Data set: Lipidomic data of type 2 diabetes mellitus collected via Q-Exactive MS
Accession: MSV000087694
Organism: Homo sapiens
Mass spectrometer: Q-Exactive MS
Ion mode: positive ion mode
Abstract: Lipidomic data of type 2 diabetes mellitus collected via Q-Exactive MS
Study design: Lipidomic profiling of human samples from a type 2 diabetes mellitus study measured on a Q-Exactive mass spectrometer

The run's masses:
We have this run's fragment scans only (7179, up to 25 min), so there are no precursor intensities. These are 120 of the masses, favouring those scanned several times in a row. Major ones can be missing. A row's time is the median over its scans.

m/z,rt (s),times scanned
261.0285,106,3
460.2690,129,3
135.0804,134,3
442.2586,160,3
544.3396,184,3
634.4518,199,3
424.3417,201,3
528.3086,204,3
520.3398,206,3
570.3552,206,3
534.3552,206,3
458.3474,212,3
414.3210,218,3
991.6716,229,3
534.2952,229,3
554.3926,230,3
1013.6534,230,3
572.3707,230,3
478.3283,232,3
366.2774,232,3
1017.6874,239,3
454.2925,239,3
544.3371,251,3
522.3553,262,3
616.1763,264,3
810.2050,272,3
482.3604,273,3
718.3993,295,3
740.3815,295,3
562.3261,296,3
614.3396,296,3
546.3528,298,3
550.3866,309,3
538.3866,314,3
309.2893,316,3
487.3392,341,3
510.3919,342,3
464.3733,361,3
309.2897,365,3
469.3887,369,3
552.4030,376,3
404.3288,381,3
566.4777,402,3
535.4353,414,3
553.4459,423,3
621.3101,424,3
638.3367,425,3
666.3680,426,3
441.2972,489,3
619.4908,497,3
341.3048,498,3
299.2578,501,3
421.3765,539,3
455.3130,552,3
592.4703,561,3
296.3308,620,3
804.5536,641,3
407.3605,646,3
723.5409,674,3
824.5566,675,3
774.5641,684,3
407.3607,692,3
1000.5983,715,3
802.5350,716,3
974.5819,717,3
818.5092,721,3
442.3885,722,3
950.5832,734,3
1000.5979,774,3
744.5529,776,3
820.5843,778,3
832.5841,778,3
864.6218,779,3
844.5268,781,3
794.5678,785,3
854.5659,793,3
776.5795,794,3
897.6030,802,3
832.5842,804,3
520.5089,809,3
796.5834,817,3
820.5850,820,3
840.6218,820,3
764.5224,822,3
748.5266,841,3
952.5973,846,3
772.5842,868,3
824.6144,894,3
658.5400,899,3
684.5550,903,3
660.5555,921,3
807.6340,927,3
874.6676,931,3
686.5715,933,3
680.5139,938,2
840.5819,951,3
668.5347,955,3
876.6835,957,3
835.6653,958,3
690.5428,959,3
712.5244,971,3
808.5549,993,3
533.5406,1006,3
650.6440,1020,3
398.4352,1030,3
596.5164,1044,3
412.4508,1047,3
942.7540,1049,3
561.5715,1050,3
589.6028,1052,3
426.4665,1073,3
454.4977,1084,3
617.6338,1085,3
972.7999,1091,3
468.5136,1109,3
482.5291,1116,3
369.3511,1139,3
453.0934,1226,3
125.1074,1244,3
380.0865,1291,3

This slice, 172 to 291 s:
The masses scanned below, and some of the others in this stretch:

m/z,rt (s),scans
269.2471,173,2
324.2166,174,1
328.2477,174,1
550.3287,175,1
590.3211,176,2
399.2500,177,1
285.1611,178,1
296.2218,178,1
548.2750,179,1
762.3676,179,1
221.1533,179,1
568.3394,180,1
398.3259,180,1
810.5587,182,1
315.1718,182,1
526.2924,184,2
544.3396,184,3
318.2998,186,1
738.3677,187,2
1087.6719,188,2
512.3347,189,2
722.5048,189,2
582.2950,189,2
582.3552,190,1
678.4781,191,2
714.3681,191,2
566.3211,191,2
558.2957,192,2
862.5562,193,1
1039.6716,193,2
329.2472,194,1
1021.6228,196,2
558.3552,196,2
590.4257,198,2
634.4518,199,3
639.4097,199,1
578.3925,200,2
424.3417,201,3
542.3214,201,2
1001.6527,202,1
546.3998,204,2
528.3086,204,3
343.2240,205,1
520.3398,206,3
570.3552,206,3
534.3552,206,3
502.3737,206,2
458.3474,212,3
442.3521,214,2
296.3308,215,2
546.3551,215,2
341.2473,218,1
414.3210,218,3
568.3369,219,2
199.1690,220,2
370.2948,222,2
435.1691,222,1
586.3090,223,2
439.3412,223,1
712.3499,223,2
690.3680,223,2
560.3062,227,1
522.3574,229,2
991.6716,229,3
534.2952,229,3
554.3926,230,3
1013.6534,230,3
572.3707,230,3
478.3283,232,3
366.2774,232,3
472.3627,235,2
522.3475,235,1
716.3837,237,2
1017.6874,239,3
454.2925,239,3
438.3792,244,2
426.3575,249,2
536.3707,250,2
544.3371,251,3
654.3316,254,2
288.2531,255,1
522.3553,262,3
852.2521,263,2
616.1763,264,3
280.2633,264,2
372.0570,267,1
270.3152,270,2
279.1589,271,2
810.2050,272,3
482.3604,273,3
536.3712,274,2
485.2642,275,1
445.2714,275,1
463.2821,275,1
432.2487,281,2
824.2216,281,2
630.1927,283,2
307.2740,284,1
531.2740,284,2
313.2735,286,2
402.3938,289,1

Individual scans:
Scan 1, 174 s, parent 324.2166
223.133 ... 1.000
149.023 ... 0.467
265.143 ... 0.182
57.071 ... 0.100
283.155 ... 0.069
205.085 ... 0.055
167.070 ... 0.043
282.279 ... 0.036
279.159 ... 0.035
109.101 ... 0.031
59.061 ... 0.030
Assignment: Ion C18H30NO4+, likely [M+NH4]+ of C18H26O4; structure open. (p = 0.94).
Peak assignments: 57.071: C4H9+; 149.023: C8H5O3+; 167.070: C9H11O3+; 223.133: C13H19O3+

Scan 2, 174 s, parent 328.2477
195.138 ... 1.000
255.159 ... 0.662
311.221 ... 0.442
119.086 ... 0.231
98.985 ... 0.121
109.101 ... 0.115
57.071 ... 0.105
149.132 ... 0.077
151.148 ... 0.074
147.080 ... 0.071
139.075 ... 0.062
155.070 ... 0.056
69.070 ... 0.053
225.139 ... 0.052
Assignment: Ion C18H34NO4+, likely [M+NH4]+ of C18H30O4; structure open. (p = 0.95).
Peak assignments: 57.071: C4H9+; 69.070: C5H9+; 109.101: C8H13+; 119.086: C9H11+; 139.075: C8H11O2+; 147.080: C10H11O+; 149.132: C11H17+; 151.148: C11H19+; 155.070: C8H11O3+; 195.138: C12H19O2+; 255.159: C14H23O4+

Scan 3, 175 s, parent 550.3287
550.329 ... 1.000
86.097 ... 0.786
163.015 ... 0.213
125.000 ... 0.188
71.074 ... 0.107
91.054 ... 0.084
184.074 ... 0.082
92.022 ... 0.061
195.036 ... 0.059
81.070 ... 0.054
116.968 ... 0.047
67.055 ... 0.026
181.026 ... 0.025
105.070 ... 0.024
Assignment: Tentative composition C30H49NO6P+. (p = 0.64). Likely class: Glycerophospholipids.
Peak assignments: 81.070: C6H9+; 86.097: C5H12N+; 91.054: C7H7+; 125.000: C2H6O4P+; 163.015: C5H8O4P+; 184.074: C5H15NO4P+; 550.329: C30H49NO6P+ precursor
Chance of each structure for C30H49NO6P [M]+: CCC=CCC=CCC=CCC=CCC=CCC=CCCC(=O)OCC1COP(=O)(OCC[N+](C)(C)C)O1 (in silico) (9%); other (91%)

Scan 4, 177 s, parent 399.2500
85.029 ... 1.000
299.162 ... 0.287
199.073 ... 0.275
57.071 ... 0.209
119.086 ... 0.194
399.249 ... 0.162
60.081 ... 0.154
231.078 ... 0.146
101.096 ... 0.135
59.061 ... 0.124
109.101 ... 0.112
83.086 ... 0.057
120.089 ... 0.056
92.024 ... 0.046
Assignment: Likely Tri(butoxyethyl)phosphate, CCCCOCCOP(=O)(OCCOCCCC)OCCOCCCC (C18H39O7P, [M+H]+). (p = 0.89). Likely class: Organic phosphoric acids and derivatives.
Peak assignments: 57.071: C4H9+ from *CCCC; 83.086: C6H11+; 85.029: C4H5O2+; 101.096: C6H13O+ from *CCOCCCC; 109.101: C8H13+; 119.086: C9H11+; 199.073: C6H16O5P+; 299.162: C12H28O6P+ from *OP(=O)(OCCOCCCC)OCCOCCCC; 399.249: C18H40O7P+ precursor
Chance of each structure for C18H39O7P [M+H]+: Tri(butoxyethyl)phosphate, CCCCOCCOP(=O)(OCCOCCCC)OCCOCCCC (89%); other (11%)

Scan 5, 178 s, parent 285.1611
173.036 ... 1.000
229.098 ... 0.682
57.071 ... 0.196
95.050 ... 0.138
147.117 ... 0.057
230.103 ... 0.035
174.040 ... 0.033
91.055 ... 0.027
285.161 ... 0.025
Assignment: Ion C15H26O3P+, likely [M+H]+ of C15H25O3P; structure open. (p = 0.98). Likely class: Benzene and substituted derivatives.
Peak assignments: 57.071: C4H9+; 147.117: C11H15+; 173.036: C7H10O3P+; 229.098: C11H18O3P+; 285.161: C15H26O3P+ precursor
Chance of each structure for C15H25O3P [M+H]+: (2,4-ditert-butylphenoxy)-methylphosphinic acid, CC(C)(C)c1ccc(OP(C)(=O)O)c(C(C)(C)C)c1 (32%); (2,4-ditert-butylphenyl) methyl hydrogen phosphite, COP(O)Oc1ccc(C(C)(C)C)cc1C(C)(C)C (18%); other (50%)

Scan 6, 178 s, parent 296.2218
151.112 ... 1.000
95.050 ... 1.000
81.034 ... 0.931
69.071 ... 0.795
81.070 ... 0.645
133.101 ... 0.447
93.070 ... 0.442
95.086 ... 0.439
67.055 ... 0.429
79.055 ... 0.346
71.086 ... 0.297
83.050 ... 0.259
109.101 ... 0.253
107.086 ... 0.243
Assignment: The ion is C17H30NO3+. (p = 0.98).
Peak assignments: 67.055: C5H7+; 69.071: C5H9+; 71.086: C5H11+; 79.055: C6H7+; 81.034: C5H5O+; 81.070: C6H9+; 83.050: C5H7O+; 93.070: C7H9+; 95.050: C6H7O+; 95.086: C7H11+; 107.086: C8H11+; 109.101: C8H13+; 133.101: C10H13+; 151.112: C10H15O+

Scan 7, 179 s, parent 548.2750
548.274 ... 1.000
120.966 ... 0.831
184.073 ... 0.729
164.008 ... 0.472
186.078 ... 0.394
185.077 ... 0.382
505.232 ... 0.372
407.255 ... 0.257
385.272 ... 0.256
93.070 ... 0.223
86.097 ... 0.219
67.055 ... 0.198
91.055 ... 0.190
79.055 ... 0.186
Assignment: Tentative composition C27H44NNaO7P+. (p = 0.64).
Peak assignments: 67.055: C5H7+; 79.055: C6H7+; 86.097: C5H12N+; 91.055: C7H7+; 93.070: C7H9+; 164.008: C2H8NNaO4P+; 548.274: C27H44NNaO7P+ precursor

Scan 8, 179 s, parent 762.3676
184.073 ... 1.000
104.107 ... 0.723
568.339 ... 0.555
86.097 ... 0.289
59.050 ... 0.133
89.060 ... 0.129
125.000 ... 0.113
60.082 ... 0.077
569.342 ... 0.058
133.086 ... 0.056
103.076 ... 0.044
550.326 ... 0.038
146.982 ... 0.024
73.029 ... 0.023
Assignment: By mass alone: 133.086 C6H13O3+, 104.107 C5H14NO+, 89.060 C4H9O2+, 86.097 C5H12N+. Often a marker: 104.107 (choline); isomers are possible. No confident formula. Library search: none.

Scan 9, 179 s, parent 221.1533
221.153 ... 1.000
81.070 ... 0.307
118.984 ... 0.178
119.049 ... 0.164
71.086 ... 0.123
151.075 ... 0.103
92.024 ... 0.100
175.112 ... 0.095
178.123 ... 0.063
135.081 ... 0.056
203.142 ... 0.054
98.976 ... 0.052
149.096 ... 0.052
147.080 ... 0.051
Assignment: Ion C14H21O2+, likely [M+H]+ of C14H20O2; structure open. (p = 0.98). Likely class: Organooxygen compounds.
Peak assignments: 71.086: C5H11+; 81.070: C6H9+; 119.049: C8H7O+; 135.081: C9H11O+; 147.080: C10H11O+; 149.096: C10H13O+; 151.075: C9H11O2+; 175.112: C12H15O+; 221.153: C14H21O2+ precursor
Chance of each structure for C14H20O2 [M+H]+: 1-(4-ethoxyphenyl)-4-methylpentan-1-one, CCOc1ccc(C(=O)CCC(C)C)cc1 (34%); 1-(2-ethoxyphenyl)-4-methylpentan-1-one, CCOc1ccccc1C(=O)CCC(C)C (4%); other (62%)

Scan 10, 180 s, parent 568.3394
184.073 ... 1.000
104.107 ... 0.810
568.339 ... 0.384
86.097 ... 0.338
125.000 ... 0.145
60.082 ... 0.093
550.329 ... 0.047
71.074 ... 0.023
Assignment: Level 3: LPC 22:6 | C30H50NO7P | [M+H]+.
Peak assignments: 60.082: C3H10N+; 86.097: C5H12N+; 104.107: C5H14NO+; 125.000: C2H6O4P+; 184.073: C5H15NO4P+; 550.329: C30H49NO6P+; 568.339: C30H51NO7P+ precursor

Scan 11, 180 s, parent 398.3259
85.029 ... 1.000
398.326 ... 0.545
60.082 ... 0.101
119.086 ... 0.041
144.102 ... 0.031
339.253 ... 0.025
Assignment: The ion is C23H44NO4+. (p = 1.00). Likely class: Fatty Acyls.
Peak assignments: 60.082: C3H10N+; 85.029: C4H5O2+; 119.086: C9H11+; 398.326: C23H44NO4+ precursor

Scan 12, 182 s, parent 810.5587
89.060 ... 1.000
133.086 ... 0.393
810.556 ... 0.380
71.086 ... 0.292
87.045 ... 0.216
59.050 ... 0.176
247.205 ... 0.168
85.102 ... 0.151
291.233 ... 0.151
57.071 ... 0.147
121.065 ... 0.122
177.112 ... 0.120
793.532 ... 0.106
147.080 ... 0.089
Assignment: Ion C41H80NO14+, likely [M+NH4]+ of C41H76O14; structure open. (p = 0.93). Likely class: Phenol ethers.
Peak assignments: 57.071: C4H9+; 59.050: C3H7O+; 71.086: C5H11+; 85.102: C6H13+; 87.045: C4H7O2+; 89.060: C4H9O2+; 121.065: C8H9O+; 133.086: C6H13O3+; 147.080: C10H11O+; 177.112: C8H17O4+; 247.205: C17H27O+; 291.233: C19H31O2+; 793.532: C41H77O14+; 810.556: C41H80NO14+ precursor
Chance of each structure for C41H76O14 [M+NH4]+: CCCCCCCCCc1ccc(OCCOCCOCCOCCOCCOCCOCCOCCOCCOCCOCCOCCOCCO)cc1 (46%); CCCCCCC(C)(C)c1ccc(OCCOCCOCCOCCOCCOCCOCCOCCOCCOCCOCCOCCOCCO)cc1 (7%); CCC(C)CCC(CC)c1ccc(OCCOCCOCCOCCOCCOCCOCCOCCOCCOCCOCCOCCOCCO)cc1 (5%); CCCCCC(C)(CC)c1ccc(OCCOCCOCCOCCOCCOCCOCCOCCOCCOCCOCCOCCOCCO)cc1 (4%); other (38%)

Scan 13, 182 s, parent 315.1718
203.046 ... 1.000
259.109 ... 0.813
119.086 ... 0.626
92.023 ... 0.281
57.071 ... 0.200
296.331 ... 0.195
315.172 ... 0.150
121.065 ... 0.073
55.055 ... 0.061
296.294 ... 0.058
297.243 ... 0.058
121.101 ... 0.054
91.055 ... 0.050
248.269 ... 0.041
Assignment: Ion C16H28O4P+, likely [M+H]+ of C16H27O4P; structure open. (p = 0.90).
Peak assignments: 55.055: C4H7+; 57.071: C4H9+; 91.055: C7H7+; 119.086: C9H11+; 121.065: C8H9O+; 121.101: C9H13+; 203.046: C8H12O4P+; 315.172: C16H28O4P+ precursor
Chance of each structure for C16H27O4P [M+H]+: COP(=O)(OC)Oc1ccc(C(C)(C)C)cc1C(C)(C)C (in silico) (19%); other (81%)

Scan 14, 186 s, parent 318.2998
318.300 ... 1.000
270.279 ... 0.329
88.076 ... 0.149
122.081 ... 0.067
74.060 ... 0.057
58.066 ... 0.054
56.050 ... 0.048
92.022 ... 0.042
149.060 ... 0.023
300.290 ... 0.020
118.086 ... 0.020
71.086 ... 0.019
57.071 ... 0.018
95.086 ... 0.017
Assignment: The ion is C18H40NO3+. (p = 0.98). Likely class: Organonitrogen compounds.
Peak assignments: 56.050: C3H6N+; 57.071: C4H9+; 58.066: C3H8N+; 71.086: C5H11+; 74.060: C3H8NO+; 88.076: C4H10NO+; 95.086: C7H11+; 118.086: C5H12NO2+; 122.081: C4H12NO3+; 300.290: C18H38NO2+; 318.300: C18H40NO3+ precursor

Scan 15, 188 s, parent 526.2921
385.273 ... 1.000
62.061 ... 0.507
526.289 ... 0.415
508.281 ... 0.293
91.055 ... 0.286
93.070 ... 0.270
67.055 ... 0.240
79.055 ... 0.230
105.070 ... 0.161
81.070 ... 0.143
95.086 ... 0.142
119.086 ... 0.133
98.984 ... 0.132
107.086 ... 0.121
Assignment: Fragments are those of a lysophosphatidylethanolamine. Mass fits LPE 22:6, C27H44NO7P, as [M+H]+.
Peak assignments: 62.061: C2H8NO+; 67.055: C5H7+; 79.055: C6H7+; 81.070: C6H9+; 91.055: C7H7+; 93.070: C7H9+; 95.086: C7H11+; 98.984: H4O4P+; 105.070: C8H9+; 107.086: C8H11+; 119.086: C9H11+; 526.289: C27H45NO7P+ precursor

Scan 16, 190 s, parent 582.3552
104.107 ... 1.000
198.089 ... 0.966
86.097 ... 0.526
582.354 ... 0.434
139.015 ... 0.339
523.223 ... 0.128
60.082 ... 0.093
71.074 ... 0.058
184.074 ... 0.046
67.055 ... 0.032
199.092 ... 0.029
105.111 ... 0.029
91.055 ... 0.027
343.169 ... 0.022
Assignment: Ion C31H53NO7P+, likely [M]+ of C31H53NO7P; structure open. (p = 0.98). Likely class: Glycerophospholipids.
Peak assignments: 60.082: C3H10N+; 86.097: C5H12N+; 104.107: C5H14NO+; 139.015: C3H8O4P+; 184.074: C5H15NO4P+; 198.089: C6H17NO4P+; 582.354: C31H53NO7P+ precursor
Chance of each structure for C31H53NO7P [M]+: CCC=CCC=CCC=CCC=CCC=CCC=CCCC(=O)OCC(O)COP(=O)(OC)OCC[N+](C)(C)C (in silico) (22%); other (78%)

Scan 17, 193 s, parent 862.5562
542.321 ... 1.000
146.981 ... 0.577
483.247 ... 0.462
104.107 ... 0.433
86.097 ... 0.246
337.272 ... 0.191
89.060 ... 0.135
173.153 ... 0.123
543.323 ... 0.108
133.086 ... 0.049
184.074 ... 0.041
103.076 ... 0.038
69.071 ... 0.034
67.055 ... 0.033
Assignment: By mass alone: 104.107 C5H14NO+, 89.060 C4H9O2+, 86.097 C5H12N+. Often a marker: 104.107 (choline); isomers are possible. No confident formula. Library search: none.

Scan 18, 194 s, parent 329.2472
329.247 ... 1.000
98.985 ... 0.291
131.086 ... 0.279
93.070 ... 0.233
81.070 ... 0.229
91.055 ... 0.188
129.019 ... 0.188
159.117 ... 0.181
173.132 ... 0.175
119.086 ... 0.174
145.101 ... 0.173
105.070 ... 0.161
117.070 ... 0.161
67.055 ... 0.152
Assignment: The ion is C22H33O2+. (p = 1.00).
Peak assignments: 67.055: C5H7+; 81.070: C6H9+; 91.055: C7H7+; 93.070: C7H9+; 105.070: C8H9+; 117.070: C9H9+; 119.086: C9H11+; 131.086: C10H11+; 145.101: C11H13+; 159.117: C12H15+; 173.132: C13H17+; 329.247: C22H33O2+ precursor

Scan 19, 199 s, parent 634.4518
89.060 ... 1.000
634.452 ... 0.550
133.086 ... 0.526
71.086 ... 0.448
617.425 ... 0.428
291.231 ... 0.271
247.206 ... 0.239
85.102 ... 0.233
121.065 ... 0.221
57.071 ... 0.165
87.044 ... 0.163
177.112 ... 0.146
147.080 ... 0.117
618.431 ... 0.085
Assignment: Nonoxynol-9, C33H60O10, [M+NH4]+, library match (level 2). SMILES CCCCCCCCCc1ccc(OCCOCCOCCOCCOCCOCCOCCOCCOCCO)cc1. Class: Benzenoids / Phenol ethers.
Peak assignments: 57.071: C4H9+ from *CCCC; 71.086: C5H11+ from *CCCCC; 85.102: C6H13+ from *CCCCCC; 87.044: C4H7O2+; 89.060: C4H9O2+ from *CCOCCO; 121.065: C8H9O+; 133.086: C6H13O3+ from *CCOCCOCCO; 147.080: C10H11O+; 177.112: C8H17O4+ from *CCOCCOCCOCCO; 247.206: C17H27O+ from *CCOc1ccc(CCCCCCCCC)cc1; 634.452: C33H64NO10+ precursor

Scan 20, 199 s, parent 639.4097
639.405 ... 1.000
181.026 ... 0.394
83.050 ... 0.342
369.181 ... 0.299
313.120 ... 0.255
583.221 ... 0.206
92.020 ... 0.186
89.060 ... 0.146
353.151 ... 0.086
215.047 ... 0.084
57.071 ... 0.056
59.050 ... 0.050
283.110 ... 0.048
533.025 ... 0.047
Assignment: Appears at about the same time as scan 19, and the two masses fit one molecule, C33H60O10, as [M+NH4]+ there and [M+Na]+ here. Without that clue: By mass alone: 89.060 C4H9O2+, 83.050 C5H7O+. Often a marker: 89.060 (polyethylene glycol unit); isomers are possible. No confident formula. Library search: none.

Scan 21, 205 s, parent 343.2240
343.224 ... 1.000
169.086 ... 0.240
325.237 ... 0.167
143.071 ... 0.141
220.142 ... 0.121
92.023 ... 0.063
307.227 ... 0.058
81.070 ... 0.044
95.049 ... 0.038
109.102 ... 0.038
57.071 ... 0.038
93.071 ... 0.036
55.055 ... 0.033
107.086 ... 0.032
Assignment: By mass alone: 143.071 C7H11O3+, 109.102 C8H13+, 107.086 C8H11+, 95.049 C6H7O+, 93.071 C7H9+, 81.070 C6H9+. No confident formula. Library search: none.

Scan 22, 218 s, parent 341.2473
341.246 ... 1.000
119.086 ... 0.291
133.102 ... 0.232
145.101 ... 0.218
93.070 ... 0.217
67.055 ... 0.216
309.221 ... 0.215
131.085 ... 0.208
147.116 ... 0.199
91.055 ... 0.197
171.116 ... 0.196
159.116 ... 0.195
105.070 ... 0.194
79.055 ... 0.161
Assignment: Losses from the precursor: CH4O to 309.221. By mass alone: 133.102 C10H13+, 131.085 C10H11+, 119.086 C9H11+, 105.070 C8H9+, 93.070 C7H9+, 91.055 C7H7+, 79.055 C6H7+, 67.055 C5H7+. Often a marker: 91.055 (benzyl or tropylium); isomers are possible. No confident formula. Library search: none.

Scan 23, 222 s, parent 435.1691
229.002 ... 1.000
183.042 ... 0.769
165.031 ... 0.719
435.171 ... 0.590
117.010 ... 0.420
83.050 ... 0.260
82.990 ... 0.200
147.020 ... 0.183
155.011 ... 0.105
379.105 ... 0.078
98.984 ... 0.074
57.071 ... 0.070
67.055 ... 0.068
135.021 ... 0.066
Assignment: Ion C19H33O7P2+, likely [M+H]+ of C19H32O7P2; structure open.

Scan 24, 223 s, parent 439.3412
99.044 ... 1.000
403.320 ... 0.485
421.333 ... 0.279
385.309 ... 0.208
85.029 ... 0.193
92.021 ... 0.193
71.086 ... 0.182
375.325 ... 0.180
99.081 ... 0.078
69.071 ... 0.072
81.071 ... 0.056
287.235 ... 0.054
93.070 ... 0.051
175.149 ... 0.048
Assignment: Tentative composition C26H47O5+. (p = 0.75).
Peak assignments: 69.071: C5H9+; 71.086: C5H11+; 81.071: C6H9+; 85.029: C4H5O2+; 93.070: C7H9+; 99.044: C5H7O2+; 99.081: C6H11O+; 175.149: C13H19+; 421.333: C26H45O4+

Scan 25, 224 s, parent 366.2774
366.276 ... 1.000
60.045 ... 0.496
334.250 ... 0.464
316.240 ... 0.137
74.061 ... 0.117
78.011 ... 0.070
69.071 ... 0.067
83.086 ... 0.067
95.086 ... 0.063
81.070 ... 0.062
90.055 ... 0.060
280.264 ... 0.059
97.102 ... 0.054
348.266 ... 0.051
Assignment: Tentative composition C19H41ClNO3+. (p = 0.72).
Peak assignments: 60.045: C2H6NO+; 69.071: C5H9+; 74.061: C3H8NO+; 78.011: C2H5ClN+; 81.070: C6H9+; 83.086: C6H11+; 90.055: C3H8NO2+; 95.086: C7H11+; 97.102: C7H13+; 280.264: C18H34NO+; 316.240: C18H35ClNO+; 366.276: C19H41ClNO3+ precursor

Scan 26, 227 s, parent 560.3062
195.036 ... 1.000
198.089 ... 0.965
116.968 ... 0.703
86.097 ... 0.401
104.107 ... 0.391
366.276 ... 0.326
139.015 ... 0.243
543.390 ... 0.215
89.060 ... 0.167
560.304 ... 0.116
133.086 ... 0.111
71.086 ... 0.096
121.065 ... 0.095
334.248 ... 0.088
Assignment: By mass alone: 121.065 C8H9O+, 104.107 C5H14NO+, 89.060 C4H9O2+, 86.097 C5H12N+, 71.086 C5H11+. Often a marker: 104.107 (choline), 89.060 (polyethylene glycol unit), 86.097 (leucine or isoleucine immonium); isomers are possible. No confident formula. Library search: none.

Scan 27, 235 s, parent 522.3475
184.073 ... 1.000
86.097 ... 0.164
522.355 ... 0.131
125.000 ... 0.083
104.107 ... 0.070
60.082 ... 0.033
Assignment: By mass alone: 104.107 C5H14NO+, 86.097 C5H12N+. No confident formula. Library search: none.

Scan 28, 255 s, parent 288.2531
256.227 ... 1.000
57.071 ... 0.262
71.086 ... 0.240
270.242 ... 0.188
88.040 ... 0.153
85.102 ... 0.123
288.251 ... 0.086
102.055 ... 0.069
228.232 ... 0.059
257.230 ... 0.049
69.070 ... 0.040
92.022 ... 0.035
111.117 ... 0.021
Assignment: The ion is C16H34NO3+.

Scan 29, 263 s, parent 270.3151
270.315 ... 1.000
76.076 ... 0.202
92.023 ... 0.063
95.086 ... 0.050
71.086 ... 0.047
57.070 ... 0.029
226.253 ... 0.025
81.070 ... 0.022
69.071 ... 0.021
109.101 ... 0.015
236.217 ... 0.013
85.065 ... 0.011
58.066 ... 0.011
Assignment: The ion is C18H40N+.

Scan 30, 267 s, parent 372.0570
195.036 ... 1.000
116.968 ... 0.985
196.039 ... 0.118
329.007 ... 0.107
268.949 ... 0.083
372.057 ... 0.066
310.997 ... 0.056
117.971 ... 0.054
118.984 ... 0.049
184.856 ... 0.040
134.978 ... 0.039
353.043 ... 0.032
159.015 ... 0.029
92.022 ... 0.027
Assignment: Candidate ion formulas, none certain: C16H16FKN3O2S+, score 0.59. Top candidate: [M+K]+ of C16H16FN3O2S. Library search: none.

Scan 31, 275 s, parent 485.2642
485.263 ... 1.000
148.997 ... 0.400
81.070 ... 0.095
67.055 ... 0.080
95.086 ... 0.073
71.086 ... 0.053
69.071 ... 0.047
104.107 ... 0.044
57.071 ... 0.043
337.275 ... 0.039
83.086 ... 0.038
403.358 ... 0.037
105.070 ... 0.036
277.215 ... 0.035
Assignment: Tentatively CCCCCC=CCC=CCCCCCCCC(=O)OCC(O)COP(=O)(O)OCC or a related isomer (C23H43O7P, [M+Na]+). (p = 0.52). Likely class: Glycerophospholipids.
Peak assignments: 57.071: C4H9+; 67.055: C5H7+; 69.071: C5H9+; 71.086: C5H11+; 81.070: C6H9+; 83.086: C6H11+; 95.086: C7H11+; 105.070: C8H9+; 148.997: C2H7NaO4P+; 277.215: C16H30NaO2+; 337.275: C21H37O3+; 485.263: C23H43NaO7P+ precursor
Chance of each structure for C23H43O7P [M+Na]+: CCCCCC=CCC=CCCCCCCCC(=O)OCC(O)COP(=O)(O)OCC (38%); CCCCCC=CCC=CCCCCCCCC(=O)OCC(O)COP(=O)(OC)OC (in silico) (8%); other (54%)

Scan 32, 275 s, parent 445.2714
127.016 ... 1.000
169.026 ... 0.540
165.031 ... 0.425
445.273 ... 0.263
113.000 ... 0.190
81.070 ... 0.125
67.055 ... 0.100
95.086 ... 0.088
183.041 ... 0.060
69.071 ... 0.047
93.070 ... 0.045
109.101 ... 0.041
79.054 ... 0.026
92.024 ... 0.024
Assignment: Tentative composition C23H42O6P+. Another ion of the same compound would help confirm this. (p = 0.75).
Peak assignments: 67.055: C5H7+; 69.071: C5H9+; 81.070: C6H9+; 93.070: C7H9+; 95.086: C7H11+; 109.101: C8H13+; 113.000: CH6O4P+; 127.016: C2H8O4P+; 165.031: C5H10O4P+; 169.026: C4H10O5P+; 183.041: C5H12O5P+; 445.273: C23H42O6P+ precursor

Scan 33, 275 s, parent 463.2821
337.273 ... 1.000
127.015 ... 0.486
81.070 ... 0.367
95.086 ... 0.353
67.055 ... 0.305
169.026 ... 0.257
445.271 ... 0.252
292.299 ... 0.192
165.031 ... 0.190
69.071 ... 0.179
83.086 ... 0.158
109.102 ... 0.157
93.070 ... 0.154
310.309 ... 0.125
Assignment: Comes out with scan 31, and together they fit one molecule, C23H43O7P, as [M+Na]+ there and [M+H]+ here. That would make the ion C23H44O7P+.
Peak assignments: 67.055: C5H7+; 69.071: C5H9+; 81.070: C6H9+; 83.086: C6H11+; 93.070: C7H9+; 95.086: C7H11+; 109.102: C8H13+; 127.015: C2H8O4P+; 165.031: C5H10O4P+; 169.026: C4H10O5P+; 445.271: C23H42O6P+

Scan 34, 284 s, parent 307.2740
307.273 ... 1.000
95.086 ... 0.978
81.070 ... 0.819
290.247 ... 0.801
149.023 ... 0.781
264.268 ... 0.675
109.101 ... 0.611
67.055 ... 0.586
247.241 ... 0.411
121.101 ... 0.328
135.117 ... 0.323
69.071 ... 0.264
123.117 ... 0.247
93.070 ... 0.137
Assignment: Tentatively [(9Z,12Z,15Z)-octadeca-9,12,15-trienyl]urea, CCC=CCC=CCC=CCCCCCCCCNC(N)=O or a related isomer (C19H34N2O, [M+H]+). (p = 0.61).
Peak assignments: 67.055: C5H7+; 69.071: C5H9+; 81.070: C6H9+; 93.070: C7H9+; 95.086: C7H11+; 109.101: C8H13+; 121.101: C9H13+; 123.117: C9H15+; 135.117: C10H15+; 307.273: C19H35N2O+ precursor

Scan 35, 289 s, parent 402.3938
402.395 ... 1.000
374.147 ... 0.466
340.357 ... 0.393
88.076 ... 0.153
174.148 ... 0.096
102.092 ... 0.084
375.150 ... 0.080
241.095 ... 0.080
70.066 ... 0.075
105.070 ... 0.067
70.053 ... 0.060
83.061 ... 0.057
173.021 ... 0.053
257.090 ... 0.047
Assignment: The ion is C24H52NO3+. This scan alone may not settle the call.

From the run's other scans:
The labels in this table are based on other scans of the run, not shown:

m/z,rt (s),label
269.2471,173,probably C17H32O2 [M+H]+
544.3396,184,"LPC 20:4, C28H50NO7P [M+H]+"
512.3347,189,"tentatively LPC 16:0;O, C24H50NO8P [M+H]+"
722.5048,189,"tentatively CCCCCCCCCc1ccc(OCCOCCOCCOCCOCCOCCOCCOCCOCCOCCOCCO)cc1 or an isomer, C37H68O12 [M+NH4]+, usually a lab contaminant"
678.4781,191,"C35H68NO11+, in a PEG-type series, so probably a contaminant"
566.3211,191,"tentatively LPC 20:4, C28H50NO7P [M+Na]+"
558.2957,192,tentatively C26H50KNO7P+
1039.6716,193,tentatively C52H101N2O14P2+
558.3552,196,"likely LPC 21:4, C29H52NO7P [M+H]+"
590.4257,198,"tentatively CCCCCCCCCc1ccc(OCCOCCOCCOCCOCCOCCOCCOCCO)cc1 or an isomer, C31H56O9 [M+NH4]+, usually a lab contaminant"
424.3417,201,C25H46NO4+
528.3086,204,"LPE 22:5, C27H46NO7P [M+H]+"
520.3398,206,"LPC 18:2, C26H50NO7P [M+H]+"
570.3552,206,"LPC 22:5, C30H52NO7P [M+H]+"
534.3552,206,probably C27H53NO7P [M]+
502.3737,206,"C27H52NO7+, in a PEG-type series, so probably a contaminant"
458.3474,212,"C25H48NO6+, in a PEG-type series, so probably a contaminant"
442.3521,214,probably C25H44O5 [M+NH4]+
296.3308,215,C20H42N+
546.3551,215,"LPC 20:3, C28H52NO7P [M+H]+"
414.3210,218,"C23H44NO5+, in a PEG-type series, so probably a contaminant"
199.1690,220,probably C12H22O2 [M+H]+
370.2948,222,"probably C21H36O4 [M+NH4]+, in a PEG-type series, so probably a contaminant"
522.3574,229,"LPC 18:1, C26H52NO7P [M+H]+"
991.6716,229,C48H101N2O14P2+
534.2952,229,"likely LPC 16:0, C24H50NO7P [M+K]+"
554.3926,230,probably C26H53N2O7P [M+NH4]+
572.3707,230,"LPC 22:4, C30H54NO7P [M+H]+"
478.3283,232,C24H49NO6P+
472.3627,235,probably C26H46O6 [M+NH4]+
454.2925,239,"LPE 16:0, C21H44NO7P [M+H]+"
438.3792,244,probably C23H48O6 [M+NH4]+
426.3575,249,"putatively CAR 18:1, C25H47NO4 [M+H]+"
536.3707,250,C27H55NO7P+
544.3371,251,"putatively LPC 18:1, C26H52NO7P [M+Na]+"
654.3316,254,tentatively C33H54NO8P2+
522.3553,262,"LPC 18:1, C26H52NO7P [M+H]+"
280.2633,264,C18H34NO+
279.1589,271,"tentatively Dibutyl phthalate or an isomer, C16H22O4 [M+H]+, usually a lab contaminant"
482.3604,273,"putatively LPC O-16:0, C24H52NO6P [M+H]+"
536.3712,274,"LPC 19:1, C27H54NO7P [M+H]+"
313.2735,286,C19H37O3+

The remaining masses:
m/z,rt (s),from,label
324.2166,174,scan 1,probably C18H26O4 [M+NH4]+
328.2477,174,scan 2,probably C18H30O4 [M+NH4]+
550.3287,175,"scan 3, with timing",probably [M+H-H2O]+ of the molecule that gives 568.3394 (LPC 22:6)
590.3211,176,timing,probably [M+Na]+ of the molecule that gives 568.3394 (LPC 22:6)
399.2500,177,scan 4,"likely Tri(butoxyethyl)phosphate, C18H39O7P [M+H]+, usually a lab contaminant"
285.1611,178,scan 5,probably C15H25O3P [M+H]+
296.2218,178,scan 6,C17H30NO3+
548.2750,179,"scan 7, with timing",probably [M+Na]+ of the molecule that gives 526.2924 (LPE 22:6)
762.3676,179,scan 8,unknown
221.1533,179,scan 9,probably C14H20O2 [M+H]+
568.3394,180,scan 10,"LPC 22:6, C30H50NO7P [M+H]+"
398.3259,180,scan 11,C23H44NO4+
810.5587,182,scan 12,probably C41H76O14 [M+NH4]+
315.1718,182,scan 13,probably C16H27O4P [M+H]+
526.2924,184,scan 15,"LPE 22:6, C27H44NO7P [M+H]+"
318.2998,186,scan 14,C18H40NO3+
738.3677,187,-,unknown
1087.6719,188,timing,probably [2M+H]+ of the molecule that gives 544.3396 (LPC 20:4)
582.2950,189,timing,probably [M+K]+ of the molecule that gives 566.3211 (tentatively LPC 20:4)
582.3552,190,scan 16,probably C31H53NO7P [M]+
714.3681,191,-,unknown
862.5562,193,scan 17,unknown
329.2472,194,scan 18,C22H33O2+
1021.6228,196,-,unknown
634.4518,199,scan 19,"putatively Nonoxynol-9, C33H60O10 [M+NH4]+, usually a lab contaminant"
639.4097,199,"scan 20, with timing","probably [M+Na]+ of the molecule that gives 634.4518 (putatively Nonoxynol-9), usually a lab contaminant"
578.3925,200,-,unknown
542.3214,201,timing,probably [M+Na]+ of the molecule that gives 520.3398 (LPC 18:2)
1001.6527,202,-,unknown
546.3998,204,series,"likely a PEG-type polymer or detergent, one of a series 44.026 Da apart in neutral mass"
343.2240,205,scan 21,unknown
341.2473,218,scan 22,unknown
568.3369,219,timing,probably [M+Na]+ of the molecule that gives 546.3551 (LPC 20:3)
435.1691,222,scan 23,probably C19H32O7P2 [M+H]+
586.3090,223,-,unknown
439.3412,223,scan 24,tentatively C26H47O5+
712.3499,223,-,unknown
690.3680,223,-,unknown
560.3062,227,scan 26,unknown
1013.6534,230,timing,probably [2M+Na]+ of the molecule that gives 534.2952 (likely LPC 16:0)
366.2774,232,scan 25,tentatively C19H41ClNO3+
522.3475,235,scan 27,unknown
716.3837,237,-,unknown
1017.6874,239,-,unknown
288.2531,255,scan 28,probably C16H34NO3+
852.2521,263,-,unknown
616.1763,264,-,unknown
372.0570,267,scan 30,unknown
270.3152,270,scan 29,probably C18H40N+
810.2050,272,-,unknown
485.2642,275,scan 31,"tentatively CCCCCC=CCC=CCCCCCCCC(=O)OCC(O)COP(=O)(O)OCC or an isomer, C23H43O7P [M+Na]+"
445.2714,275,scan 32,tentatively C23H42O6P+
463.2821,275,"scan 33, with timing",probably [M+H]+ of the molecule that gives 485.2642 (tentatively CCCCCC=CCC=CCCCCCCCC(=O)OCC(O)COP(=O)(O)OCC or an isomer)
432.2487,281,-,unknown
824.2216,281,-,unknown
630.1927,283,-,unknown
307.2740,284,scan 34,"tentatively [(9Z,12Z,15Z)-octadeca-9,12,15-trienyl]urea or an isomer, C19H34N2O [M+H]+"
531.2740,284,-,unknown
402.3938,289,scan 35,probably C24H52NO3+

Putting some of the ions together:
- At 180 s, 3 masses probably come from one molecule, LPC 22:6 (C30H50NO7P): 568.3394 [M+H]+, 590.3211 [M+Na]+ and 550.3287 [M+H-H2O]+.
- At 184 s, 2 masses probably come from one molecule, LPE 22:6 (C27H44NO7P): 526.2924 [M+H]+ and 548.2750 [M+Na]+.
- At 184 s, 2 masses probably come from one molecule, LPC 20:4 (C28H50NO7P): 544.3396 [M+H]+ and 1087.6719 [2M+H]+.
- At 191 s, 2 masses probably come from one molecule, tentatively LPC 20:4 (C28H50NO7P): 566.3211 [M+Na]+ and 582.2950 [M+K]+.
- At 199 s, 2 masses probably come from one molecule, putatively Nonoxynol-9 (C33H60O10), usually a lab contaminant: 634.4518 [M+NH4]+ and 639.4097 [M+Na]+.
- At 206 s, 2 masses probably come from one molecule, LPC 18:2 (C26H50NO7P): 520.3398 [M+H]+ and 542.3214 [M+Na]+.
- At 215 s, 2 masses probably come from one molecule, LPC 20:3 (C28H52NO7P): 546.3551 [M+H]+ and 568.3369 [M+Na]+.
- At 229 s, 2 masses probably come from one molecule, likely LPC 16:0 (C24H50NO7P): 534.2952 [M+K]+ and 1013.6534 [2M+Na]+.
- At 275 s, 2 masses probably come from one molecule, tentatively CCCCCC=CCC=CCCCCCCCC(=O)OCC(O)COP(=O)(O)OCC or an isomer (C23H43O7P): 485.2642 [M+Na]+ and 463.2821 [M+H]+.